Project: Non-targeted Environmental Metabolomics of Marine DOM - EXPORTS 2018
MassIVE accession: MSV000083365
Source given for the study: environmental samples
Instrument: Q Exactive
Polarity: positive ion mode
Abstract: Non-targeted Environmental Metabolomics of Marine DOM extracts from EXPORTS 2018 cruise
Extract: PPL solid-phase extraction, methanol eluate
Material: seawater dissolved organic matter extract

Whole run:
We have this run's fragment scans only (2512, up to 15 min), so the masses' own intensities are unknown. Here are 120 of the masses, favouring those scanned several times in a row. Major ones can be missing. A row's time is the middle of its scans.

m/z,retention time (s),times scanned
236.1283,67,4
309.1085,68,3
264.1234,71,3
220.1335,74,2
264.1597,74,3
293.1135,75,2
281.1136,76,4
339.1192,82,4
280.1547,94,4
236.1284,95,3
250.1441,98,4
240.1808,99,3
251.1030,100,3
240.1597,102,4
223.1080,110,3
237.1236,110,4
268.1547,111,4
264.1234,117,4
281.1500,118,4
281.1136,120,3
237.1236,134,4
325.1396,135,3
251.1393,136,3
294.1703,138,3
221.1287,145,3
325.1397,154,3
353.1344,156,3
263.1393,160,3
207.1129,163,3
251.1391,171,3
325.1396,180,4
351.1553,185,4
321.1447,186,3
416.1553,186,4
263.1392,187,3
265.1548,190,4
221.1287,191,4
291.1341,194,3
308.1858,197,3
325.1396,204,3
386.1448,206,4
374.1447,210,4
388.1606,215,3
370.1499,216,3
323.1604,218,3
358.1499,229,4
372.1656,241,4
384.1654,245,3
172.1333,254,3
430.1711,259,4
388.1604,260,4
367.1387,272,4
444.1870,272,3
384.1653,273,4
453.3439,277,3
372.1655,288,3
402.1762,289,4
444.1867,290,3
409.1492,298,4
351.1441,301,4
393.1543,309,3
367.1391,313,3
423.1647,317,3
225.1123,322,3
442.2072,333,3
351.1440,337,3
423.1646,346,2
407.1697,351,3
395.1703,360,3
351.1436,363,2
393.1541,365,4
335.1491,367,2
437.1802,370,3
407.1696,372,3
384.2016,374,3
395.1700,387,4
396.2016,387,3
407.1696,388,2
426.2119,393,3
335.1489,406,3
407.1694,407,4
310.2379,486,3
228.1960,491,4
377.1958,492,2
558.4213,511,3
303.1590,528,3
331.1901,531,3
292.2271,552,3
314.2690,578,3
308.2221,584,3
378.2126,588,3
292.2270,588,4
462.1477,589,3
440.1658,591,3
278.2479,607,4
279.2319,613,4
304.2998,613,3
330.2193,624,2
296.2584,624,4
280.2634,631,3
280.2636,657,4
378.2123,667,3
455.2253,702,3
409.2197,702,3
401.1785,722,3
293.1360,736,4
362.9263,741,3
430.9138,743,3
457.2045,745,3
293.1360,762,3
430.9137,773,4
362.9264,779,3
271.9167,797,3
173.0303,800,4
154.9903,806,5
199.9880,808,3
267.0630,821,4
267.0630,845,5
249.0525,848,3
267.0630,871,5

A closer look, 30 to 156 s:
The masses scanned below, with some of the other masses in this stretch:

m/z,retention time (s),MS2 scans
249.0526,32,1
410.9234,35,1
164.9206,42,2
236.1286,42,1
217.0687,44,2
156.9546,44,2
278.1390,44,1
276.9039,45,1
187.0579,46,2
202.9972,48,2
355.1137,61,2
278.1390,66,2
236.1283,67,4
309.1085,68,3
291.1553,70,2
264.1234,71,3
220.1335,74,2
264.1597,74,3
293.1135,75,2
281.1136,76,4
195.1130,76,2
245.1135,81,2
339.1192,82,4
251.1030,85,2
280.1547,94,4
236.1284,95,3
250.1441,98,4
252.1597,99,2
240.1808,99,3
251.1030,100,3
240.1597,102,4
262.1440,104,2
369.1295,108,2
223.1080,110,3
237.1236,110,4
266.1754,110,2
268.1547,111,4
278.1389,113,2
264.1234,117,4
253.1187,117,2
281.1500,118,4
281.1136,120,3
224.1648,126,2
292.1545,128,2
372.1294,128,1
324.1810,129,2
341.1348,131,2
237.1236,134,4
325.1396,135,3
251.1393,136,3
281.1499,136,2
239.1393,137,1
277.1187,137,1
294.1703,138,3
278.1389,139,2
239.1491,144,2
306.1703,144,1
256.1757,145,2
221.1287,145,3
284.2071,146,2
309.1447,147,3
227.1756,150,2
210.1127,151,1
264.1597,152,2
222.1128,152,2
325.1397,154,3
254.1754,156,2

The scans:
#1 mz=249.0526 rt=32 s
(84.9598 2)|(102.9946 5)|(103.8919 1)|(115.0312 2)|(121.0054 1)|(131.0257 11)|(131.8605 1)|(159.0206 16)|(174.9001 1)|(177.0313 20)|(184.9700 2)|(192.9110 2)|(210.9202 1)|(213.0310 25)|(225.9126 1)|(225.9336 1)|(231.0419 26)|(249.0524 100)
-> Reads as calcium adduct ion (CaC7H15NO6+).

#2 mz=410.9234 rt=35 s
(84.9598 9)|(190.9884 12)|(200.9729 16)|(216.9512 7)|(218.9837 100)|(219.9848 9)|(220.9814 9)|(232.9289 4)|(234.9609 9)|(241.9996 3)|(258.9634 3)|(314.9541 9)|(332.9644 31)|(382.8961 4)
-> Likely inorganic or metal-containing ion.

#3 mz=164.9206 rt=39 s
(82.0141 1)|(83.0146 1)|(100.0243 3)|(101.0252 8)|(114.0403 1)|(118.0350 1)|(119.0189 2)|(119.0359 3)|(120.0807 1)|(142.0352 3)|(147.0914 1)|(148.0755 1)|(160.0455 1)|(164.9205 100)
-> Unassigned.

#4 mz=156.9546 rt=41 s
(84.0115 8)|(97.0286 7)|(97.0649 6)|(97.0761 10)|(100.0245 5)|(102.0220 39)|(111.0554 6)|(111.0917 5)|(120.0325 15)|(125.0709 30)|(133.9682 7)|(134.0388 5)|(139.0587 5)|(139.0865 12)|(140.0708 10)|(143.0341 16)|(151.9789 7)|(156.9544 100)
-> Unknown.

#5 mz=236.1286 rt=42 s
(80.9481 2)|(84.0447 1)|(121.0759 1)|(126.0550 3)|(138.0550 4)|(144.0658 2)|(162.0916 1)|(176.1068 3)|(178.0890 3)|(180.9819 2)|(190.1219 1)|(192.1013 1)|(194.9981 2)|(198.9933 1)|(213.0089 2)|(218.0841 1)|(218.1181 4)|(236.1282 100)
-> Ion formula probably C13H18NO3+.

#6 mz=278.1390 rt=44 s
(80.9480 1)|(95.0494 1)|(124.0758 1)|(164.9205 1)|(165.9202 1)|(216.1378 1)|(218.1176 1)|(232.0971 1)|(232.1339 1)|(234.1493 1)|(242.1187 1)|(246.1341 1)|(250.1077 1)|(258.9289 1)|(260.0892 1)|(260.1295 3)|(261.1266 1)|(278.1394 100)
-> Composition C15H20NO4+; not identified further. This scan alone may not settle the call.

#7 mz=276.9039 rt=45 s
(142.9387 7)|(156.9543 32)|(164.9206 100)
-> Likely inorganic or metal-containing ion.

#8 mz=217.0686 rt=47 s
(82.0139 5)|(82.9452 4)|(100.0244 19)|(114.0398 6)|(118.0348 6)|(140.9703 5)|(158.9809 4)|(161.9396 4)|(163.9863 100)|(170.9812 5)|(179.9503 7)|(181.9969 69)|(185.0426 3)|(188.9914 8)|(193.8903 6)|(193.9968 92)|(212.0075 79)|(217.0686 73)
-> Ion formula probably C7H14NaO6+. Another ion of the same compound would help confirm this. Some main peaks are unassigned, so the spectrum may be mixed.

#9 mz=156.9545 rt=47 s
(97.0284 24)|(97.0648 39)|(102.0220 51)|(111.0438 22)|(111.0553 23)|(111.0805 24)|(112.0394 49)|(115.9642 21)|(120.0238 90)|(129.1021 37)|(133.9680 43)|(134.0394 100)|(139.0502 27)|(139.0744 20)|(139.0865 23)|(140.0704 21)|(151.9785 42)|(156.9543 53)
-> No annotation.

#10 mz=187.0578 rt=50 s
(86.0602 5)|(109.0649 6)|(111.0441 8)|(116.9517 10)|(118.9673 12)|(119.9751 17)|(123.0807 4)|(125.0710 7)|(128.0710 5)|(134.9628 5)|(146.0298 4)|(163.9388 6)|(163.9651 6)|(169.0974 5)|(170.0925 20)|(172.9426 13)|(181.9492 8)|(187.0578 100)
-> Ion formula probably C6H12NaO5+. This scan alone may not settle the call.

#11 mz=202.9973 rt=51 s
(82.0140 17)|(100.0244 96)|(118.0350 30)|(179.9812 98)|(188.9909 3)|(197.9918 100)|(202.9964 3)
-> Reads as magnesium adduct ion (MgC4H7N2O4S+).

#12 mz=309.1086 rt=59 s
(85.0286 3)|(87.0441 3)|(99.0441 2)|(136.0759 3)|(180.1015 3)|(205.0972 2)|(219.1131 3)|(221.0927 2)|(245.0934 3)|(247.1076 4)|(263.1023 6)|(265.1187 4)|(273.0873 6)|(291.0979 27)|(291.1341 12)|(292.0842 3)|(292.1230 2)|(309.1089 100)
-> Likely formula C14H16N2O6 ([M+H]+, ion C14H17N2O6+).
Chance of each structure for C14H16N2O6 [M+H]+:
- Indicaxanthin, O=C([O-])C1=CC(=CC=[N+]2CCCC2C(=O)O)CC(C(=O)O)N1: 10%
- not listed: 90%
Annotated peaks:
- 85.0286 C4H5O2+
- 87.0441 C4H7O2+
- 99.0441 C5H7O2+
- 136.0759 C8H10NO+ (C6H7NO5 lost)
- 180.1015 C10H14NO2+ (C4H3NO4 lost)
- 205.0972 C11H13N2O2+ (C3H4O4 lost)
- 219.1131 C12H15N2O2+ (C2H2O4 lost)
- 221.0927 C11H13N2O3+ (C3H4O3 lost)
- 247.1076 C13H15N2O3+ (CH2O3 lost)
- 263.1023 C13H15N2O4+ (CH2O2 lost)
- 265.1187 C13H17N2O4+ (CO2 lost)
- 273.0873 C14H13N2O4+ (2 H2O lost)
- 291.0979 C14H15N2O5+ (H2O lost)
- 309.1089 C14H17N2O6+ (precursor)

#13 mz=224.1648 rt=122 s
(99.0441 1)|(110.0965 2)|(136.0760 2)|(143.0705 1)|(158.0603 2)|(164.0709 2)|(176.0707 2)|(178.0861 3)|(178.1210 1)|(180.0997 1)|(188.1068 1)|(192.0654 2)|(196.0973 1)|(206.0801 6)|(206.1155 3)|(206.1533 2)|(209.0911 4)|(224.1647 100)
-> Ion formula probably C13H22NO2+. Another ion of the same compound would help confirm this.

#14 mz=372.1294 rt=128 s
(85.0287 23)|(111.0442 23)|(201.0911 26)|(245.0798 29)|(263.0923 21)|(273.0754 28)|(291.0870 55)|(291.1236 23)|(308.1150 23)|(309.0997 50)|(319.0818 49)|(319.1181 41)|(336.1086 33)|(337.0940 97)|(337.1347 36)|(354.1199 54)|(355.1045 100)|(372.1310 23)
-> Composition C16H22NO9+; not identified further.

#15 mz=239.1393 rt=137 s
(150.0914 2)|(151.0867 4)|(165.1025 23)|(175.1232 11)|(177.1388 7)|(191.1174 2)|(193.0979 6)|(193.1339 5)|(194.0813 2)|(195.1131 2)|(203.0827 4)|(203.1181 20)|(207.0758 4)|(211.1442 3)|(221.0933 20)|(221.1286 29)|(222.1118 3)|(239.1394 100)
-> Composition C12H19N2O3+; not identified further.
Annotated peaks:
- 150.0914 C9H12NO+ (C3H7NO2 lost)
- 151.0867 C8H11N2O+ (C4H8O2 lost)
- 165.1025 C9H13N2O+ (C3H6O2 lost)
- 175.1232 C11H15N2+ (CH2O2 + H2O lost)
- 177.1388 C11H17N2+ (CH2O3 lost)
- 191.1174 C11H15N2O+ (CH4O2 lost)
- 193.0979 C10H13N2O2+ (C2H6O lost)
- 193.1339 C11H17N2O+ (CH2O2 lost)
- 194.0813 C10H12NO3+ (C2H7N lost)
- 195.1131 C10H15N2O2+ (C2H4O lost)
- 203.1181 C12H15N2O+ (2 H2O lost)
- 211.1442 C11H19N2O2+ (CO lost)
- 221.1286 C12H17N2O2+ (H2O lost)
- 222.1118 C12H16NO3+ (NH3 lost)
- 239.1394 C12H19N2O3+ (precursor)

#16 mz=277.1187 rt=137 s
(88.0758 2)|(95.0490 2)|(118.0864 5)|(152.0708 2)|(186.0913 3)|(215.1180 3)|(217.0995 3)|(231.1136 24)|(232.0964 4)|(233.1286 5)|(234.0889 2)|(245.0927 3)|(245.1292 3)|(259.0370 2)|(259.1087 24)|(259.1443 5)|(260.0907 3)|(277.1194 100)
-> Composition C14H17N2O4+; not identified further.
Annotated peaks:
- 88.0758 C4H10NO+ (C10H7NO3 lost)
- 95.0490 C6H7O+ (C8H10N2O3 lost)
- 118.0864 C5H12NO2+ (C9H5NO2 lost)
- 152.0708 C8H10NO2+ (C6H7NO2 lost)
- 186.0913 C12H12NO+ (C2H5NO3 lost)
- 215.1180 C13H15N2O+ (CH2O3 lost)
- 231.1136 C13H15N2O2+ (CH2O2 lost)
- 232.0964 C13H14NO3+ (CH3NO lost)
- 233.1286 C13H17N2O2+ (CO2 lost)
- 245.0927 C13H13N2O3+ (CH4O lost)
- 259.1087 C14H15N2O3+ (H2O lost)
- 277.1194 C14H17N2O4+ (precursor)

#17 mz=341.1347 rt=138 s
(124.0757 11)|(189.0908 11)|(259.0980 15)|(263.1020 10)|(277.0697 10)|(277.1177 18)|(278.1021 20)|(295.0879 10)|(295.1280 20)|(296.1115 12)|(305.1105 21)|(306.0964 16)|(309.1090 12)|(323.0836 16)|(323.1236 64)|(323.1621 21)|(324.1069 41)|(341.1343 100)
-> Composition C15H21N2O7+; not identified further.
Annotated peaks:
- 124.0757 C7H10NO+
- 189.0908 C12H13O2+ (C3H8N2O5 lost)
- 263.1020 C13H15N2O4+ (C2H6O3 lost)
- 277.1177 C14H17N2O4+ (CH2O2 + H2O lost)
- 278.1021 C14H16NO5+ (CH5NO2 lost)
- 295.1280 C14H19N2O5+ (CH2O2 lost)
- 306.0964 C15H16NO6+ (H2O + NH3 lost)
- 309.1090 C14H17N2O6+ (CH4O lost)
- 323.1236 C15H19N2O6+ (H2O lost)
- 324.1069 C15H18NO7+ (NH3 lost)
- 341.1343 C15H21N2O7+ (precursor)

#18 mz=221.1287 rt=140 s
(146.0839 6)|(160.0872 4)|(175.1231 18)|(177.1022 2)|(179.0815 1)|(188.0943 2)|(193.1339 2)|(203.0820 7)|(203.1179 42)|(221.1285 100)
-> Composition C12H17N2O2+; not identified further.
Annotated peaks:
- 146.0839 C9H10N2+•
- 175.1231 C11H15N2+ (CH2O2 lost)
- 177.1022 C10H13N2O+ (C2H4O lost)
- 193.1339 C11H17N2O+ (CO lost)
- 203.1179 C12H15N2O+ (H2O lost)
- 221.1285 C12H17N2O2+ (precursor)

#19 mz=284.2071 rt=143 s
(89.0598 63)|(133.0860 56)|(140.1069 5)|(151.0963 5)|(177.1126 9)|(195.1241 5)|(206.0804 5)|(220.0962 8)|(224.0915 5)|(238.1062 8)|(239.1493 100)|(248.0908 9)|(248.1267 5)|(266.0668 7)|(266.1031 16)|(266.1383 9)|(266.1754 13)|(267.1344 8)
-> Likely formula C12H26O6 ([M+NH4]+, ion C12H30NO6+).
Chance of each structure for C12H26O6 [M+NH4]+:
- 3,6,9,12,15-Pentaoxaheptadecan-1-ol, CCOCCOCCOCCOCCOCCO: 41%
- not listed: 59%
Annotated peaks:
- 89.0598 C4H9O2+
- 133.0860 C6H13O3+
- 151.0963 C6H15O4+ (C6H15NO2 lost)
- 239.1493 C10H23O6+ (C2H7N lost)

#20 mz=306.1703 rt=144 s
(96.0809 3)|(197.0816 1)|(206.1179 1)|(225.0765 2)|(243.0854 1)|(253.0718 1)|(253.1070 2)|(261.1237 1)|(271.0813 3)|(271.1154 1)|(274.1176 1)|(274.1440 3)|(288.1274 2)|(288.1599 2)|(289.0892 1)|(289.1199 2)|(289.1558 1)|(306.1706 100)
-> Composition C17H24NO4+; not identified further.
Annotated peaks:
- 96.0809 C6H10N+
- 197.0816 C10H13O4+ (C7H11N lost)
- 206.1179 C12H16NO2+ (C5H8O2 lost)
- 274.1440 C16H20NO3+ (CH4O lost)
- 288.1599 C17H22NO3+ (H2O lost)
- 306.1706 C17H24NO4+ (precursor)

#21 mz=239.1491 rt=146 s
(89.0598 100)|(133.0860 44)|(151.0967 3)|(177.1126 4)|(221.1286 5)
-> Likely pentaethylene glycol, OCCOCCOCCOCCOCCO (C10H22O6, [M+H]+).
Chance of each structure for C10H22O6 [M+H]+:
- pentaethylene glycol, OCCOCCOCCOCCOCCO: 84%
- not listed: 16%
Annotated peaks:
- 89.0598 C4H9O2+ (*CCOCCO)
- 133.0860 C6H13O3+ (*CCOCCOCCO)
- 177.1126 C8H17O4+ (*CCOCCOCCOCCO)

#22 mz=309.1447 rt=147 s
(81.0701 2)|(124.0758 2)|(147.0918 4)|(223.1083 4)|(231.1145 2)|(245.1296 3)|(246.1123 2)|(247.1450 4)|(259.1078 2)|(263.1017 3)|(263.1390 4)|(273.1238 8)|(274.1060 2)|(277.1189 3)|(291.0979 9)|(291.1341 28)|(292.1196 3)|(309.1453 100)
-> Composition C15H21N2O5+; not identified further.
Annotated peaks:
- 81.0701 C6H9+
- 124.0758 C7H10NO+ (C8H11NO4 lost)
- 147.0918 C9H11N2+ (C6H10O5 lost)
- 223.1083 C11H15N2O3+ (C4H6O2 lost)
- 246.1123 C14H16NO3+ (CH5NO2 lost)
- 247.1450 C14H19N2O2+ (CH2O3 lost)
- 259.1078 C14H15N2O3+
- 263.1390 C14H19N2O3+ (CH2O2 lost)
- 273.1238 C15H17N2O3+ (2 H2O lost)
- 277.1189 C14H17N2O4+ (CH4O lost)
- 291.1341 C15H19N2O4+ (H2O lost)
- 309.1453 C15H21N2O5+ (precursor)

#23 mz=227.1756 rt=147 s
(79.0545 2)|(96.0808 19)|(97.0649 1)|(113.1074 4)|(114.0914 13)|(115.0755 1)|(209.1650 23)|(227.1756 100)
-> Composition C12H23N2O2+; not identified further.
Annotated peaks:
- 79.0545 C6H7+ (C6H16N2O2 lost)
- 96.0808 C6H10N+ (C6H13NO2 lost)
- 97.0649 C6H9O+ (C6H14N2O lost)
- 113.1074 C6H13N2+ (C6H10O2 lost)
- 114.0914 C6H12NO+ (C6H11NO lost)
- 209.1650 C12H21N2O+ (H2O lost)
- 227.1756 C12H23N2O2+ (precursor)

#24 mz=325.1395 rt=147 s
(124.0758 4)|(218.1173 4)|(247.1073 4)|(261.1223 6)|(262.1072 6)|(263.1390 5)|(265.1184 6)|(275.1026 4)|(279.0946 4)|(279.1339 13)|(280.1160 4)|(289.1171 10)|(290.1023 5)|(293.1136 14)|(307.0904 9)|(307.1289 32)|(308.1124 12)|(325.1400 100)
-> Composition C15H21N2O6+; not identified further.
Annotated peaks:
- 124.0758 C7H10NO+
- 218.1173 C13H16NO2+ (C2H5NO4 lost)
- 247.1073 C13H15N2O3+ (C2H6O3 lost)
- 262.1072 C14H16NO4+ (CH5NO2 lost)
- 263.1390 C14H19N2O3+ (CH2O3 lost)
- 265.1184 C13H17N2O4+ (C2H4O2 lost)
- 275.1026 C14H15N2O4+
- 279.1339 C14H19N2O4+ (CH2O2 lost)
- 290.1023 C15H16NO5+ (H2O + NH3 lost)
- 293.1136 C14H17N2O5+ (CH4O lost)
- 307.1289 C15H19N2O5+ (H2O lost)
- 308.1124 C15H18NO6+ (NH3 lost)
- 325.1400 C15H21N2O6+ (precursor)

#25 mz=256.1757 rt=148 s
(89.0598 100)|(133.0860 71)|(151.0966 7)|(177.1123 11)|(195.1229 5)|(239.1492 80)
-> Elutes with scan 21, and together they fit one molecule, C10H22O6, as [M+H]+ there and [M+NH4]+ here. Best structure, with high confidence: pentaethylene glycol, OCCOCCOCCOCCOCCO (C10H22O6, [M+NH4]+).
Chance of each structure for C10H22O6 [M+NH4]+:
- pentaethylene glycol, OCCOCCOCCOCCOCCO: 91%
- not listed: 9%
Annotated peaks:
- 89.0598 C4H9O2+ (*CCOCCO)
- 133.0860 C6H13O3+ (*CCOCCOCCO)
- 151.0966 C6H15O4+ (*OCCOCCOCCO)
- 177.1123 C8H17O4+ (*CCOCCOCCOCCO)
- 195.1229 C8H19O5+ (*OCCOCCOCCOCCO)
- 239.1492 C10H23O6+ (NH3 lost)

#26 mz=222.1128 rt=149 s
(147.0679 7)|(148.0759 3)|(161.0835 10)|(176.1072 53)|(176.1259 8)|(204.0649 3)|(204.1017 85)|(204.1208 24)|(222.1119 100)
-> Likely formula C12H15NO3 ([M+H]+, ion C12H16NO3+).
Annotated peaks:
- 161.0835 C10H11NO+•
- 176.1072 C11H14NO+ (CH2O2 lost)
- 204.1017 C12H14NO2+ (H2O lost)
- 222.1119 C12H16NO3+ (precursor)

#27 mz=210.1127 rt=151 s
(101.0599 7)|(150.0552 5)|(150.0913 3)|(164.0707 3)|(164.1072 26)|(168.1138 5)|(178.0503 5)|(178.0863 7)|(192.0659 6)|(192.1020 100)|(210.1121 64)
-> Likely formula C11H15NO3 ([M+H]+, ion C11H16NO3+).
Annotated peaks:
- 101.0599 C5H9O2+ (C6H7NO lost)
- 150.0552 C8H8NO2+ (C3H8O lost)
- 164.1072 C10H14NO+ (CH2O2 lost)
- 178.0863 C10H12NO2+ (CH4O lost)
- 192.1020 C11H14NO2+ (H2O lost)
- 210.1121 C11H16NO3+ (precursor)

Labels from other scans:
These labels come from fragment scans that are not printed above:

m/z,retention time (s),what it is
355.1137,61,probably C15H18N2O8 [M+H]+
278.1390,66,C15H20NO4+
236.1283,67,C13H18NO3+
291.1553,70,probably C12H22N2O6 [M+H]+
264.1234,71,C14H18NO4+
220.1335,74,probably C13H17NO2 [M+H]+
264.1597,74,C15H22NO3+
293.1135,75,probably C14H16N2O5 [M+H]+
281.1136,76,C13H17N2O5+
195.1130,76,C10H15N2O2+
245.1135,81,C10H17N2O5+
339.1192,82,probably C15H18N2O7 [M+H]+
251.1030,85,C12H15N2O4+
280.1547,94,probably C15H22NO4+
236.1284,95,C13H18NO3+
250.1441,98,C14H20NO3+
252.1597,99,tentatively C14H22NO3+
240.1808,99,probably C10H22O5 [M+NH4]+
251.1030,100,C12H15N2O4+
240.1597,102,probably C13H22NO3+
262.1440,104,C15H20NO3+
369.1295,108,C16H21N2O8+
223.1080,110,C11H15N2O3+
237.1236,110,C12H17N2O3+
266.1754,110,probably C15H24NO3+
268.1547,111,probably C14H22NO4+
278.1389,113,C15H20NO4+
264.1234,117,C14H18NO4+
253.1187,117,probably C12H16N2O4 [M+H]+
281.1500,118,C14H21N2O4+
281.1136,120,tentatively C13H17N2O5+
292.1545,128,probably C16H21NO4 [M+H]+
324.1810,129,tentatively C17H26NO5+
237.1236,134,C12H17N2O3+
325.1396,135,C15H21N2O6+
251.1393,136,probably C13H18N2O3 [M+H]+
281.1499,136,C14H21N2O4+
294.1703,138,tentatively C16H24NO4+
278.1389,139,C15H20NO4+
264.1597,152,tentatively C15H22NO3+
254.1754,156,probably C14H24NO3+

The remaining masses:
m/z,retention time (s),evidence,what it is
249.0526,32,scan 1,probably a calcium adduct ion
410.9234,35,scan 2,probably an inorganic or metal-containing ion
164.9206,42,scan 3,unknown
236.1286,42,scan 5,tentatively C13H18NO3+
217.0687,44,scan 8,tentatively C7H14NaO6+ (the spectrum may be mixed)
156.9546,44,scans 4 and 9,unknown
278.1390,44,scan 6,probably C15H20NO4+
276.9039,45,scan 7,probably an inorganic or metal-containing ion
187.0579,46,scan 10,tentatively C6H12NaO5+
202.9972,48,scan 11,probably a magnesium adduct ion
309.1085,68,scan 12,probably C14H16N2O6 [M+H]+
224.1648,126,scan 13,tentatively C13H22NO2+
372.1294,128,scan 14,probably C16H22NO9+
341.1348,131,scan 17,C15H21N2O7+
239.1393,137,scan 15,C12H19N2O3+
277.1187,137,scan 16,C14H17N2O4+
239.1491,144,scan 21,"likely pentaethylene glycol, C10H22O6 [M+H]+, usually a lab contaminant"
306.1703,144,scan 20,C17H24NO4+
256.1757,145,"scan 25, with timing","probably [M+NH4]+ of the molecule that gives 239.1491 (likely pentaethylene glycol), usually a lab contaminant"
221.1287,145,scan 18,C12H17N2O2+
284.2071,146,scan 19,probably C12H26O6 [M+NH4]+
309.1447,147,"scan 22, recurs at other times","C15H21N2O5+ (perhaps background, or a peak's tail)"
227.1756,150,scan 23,C12H23N2O2+
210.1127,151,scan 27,probably C11H15NO3 [M+H]+
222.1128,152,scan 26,probably C12H15NO3 [M+H]+
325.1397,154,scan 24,C15H21N2O6+

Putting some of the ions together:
- At 144 s, 2 masses probably come from one molecule, likely pentaethylene glycol (C10H22O6), usually a lab contaminant: 239.1491 [M+H]+ and 256.1757 [M+NH4]+.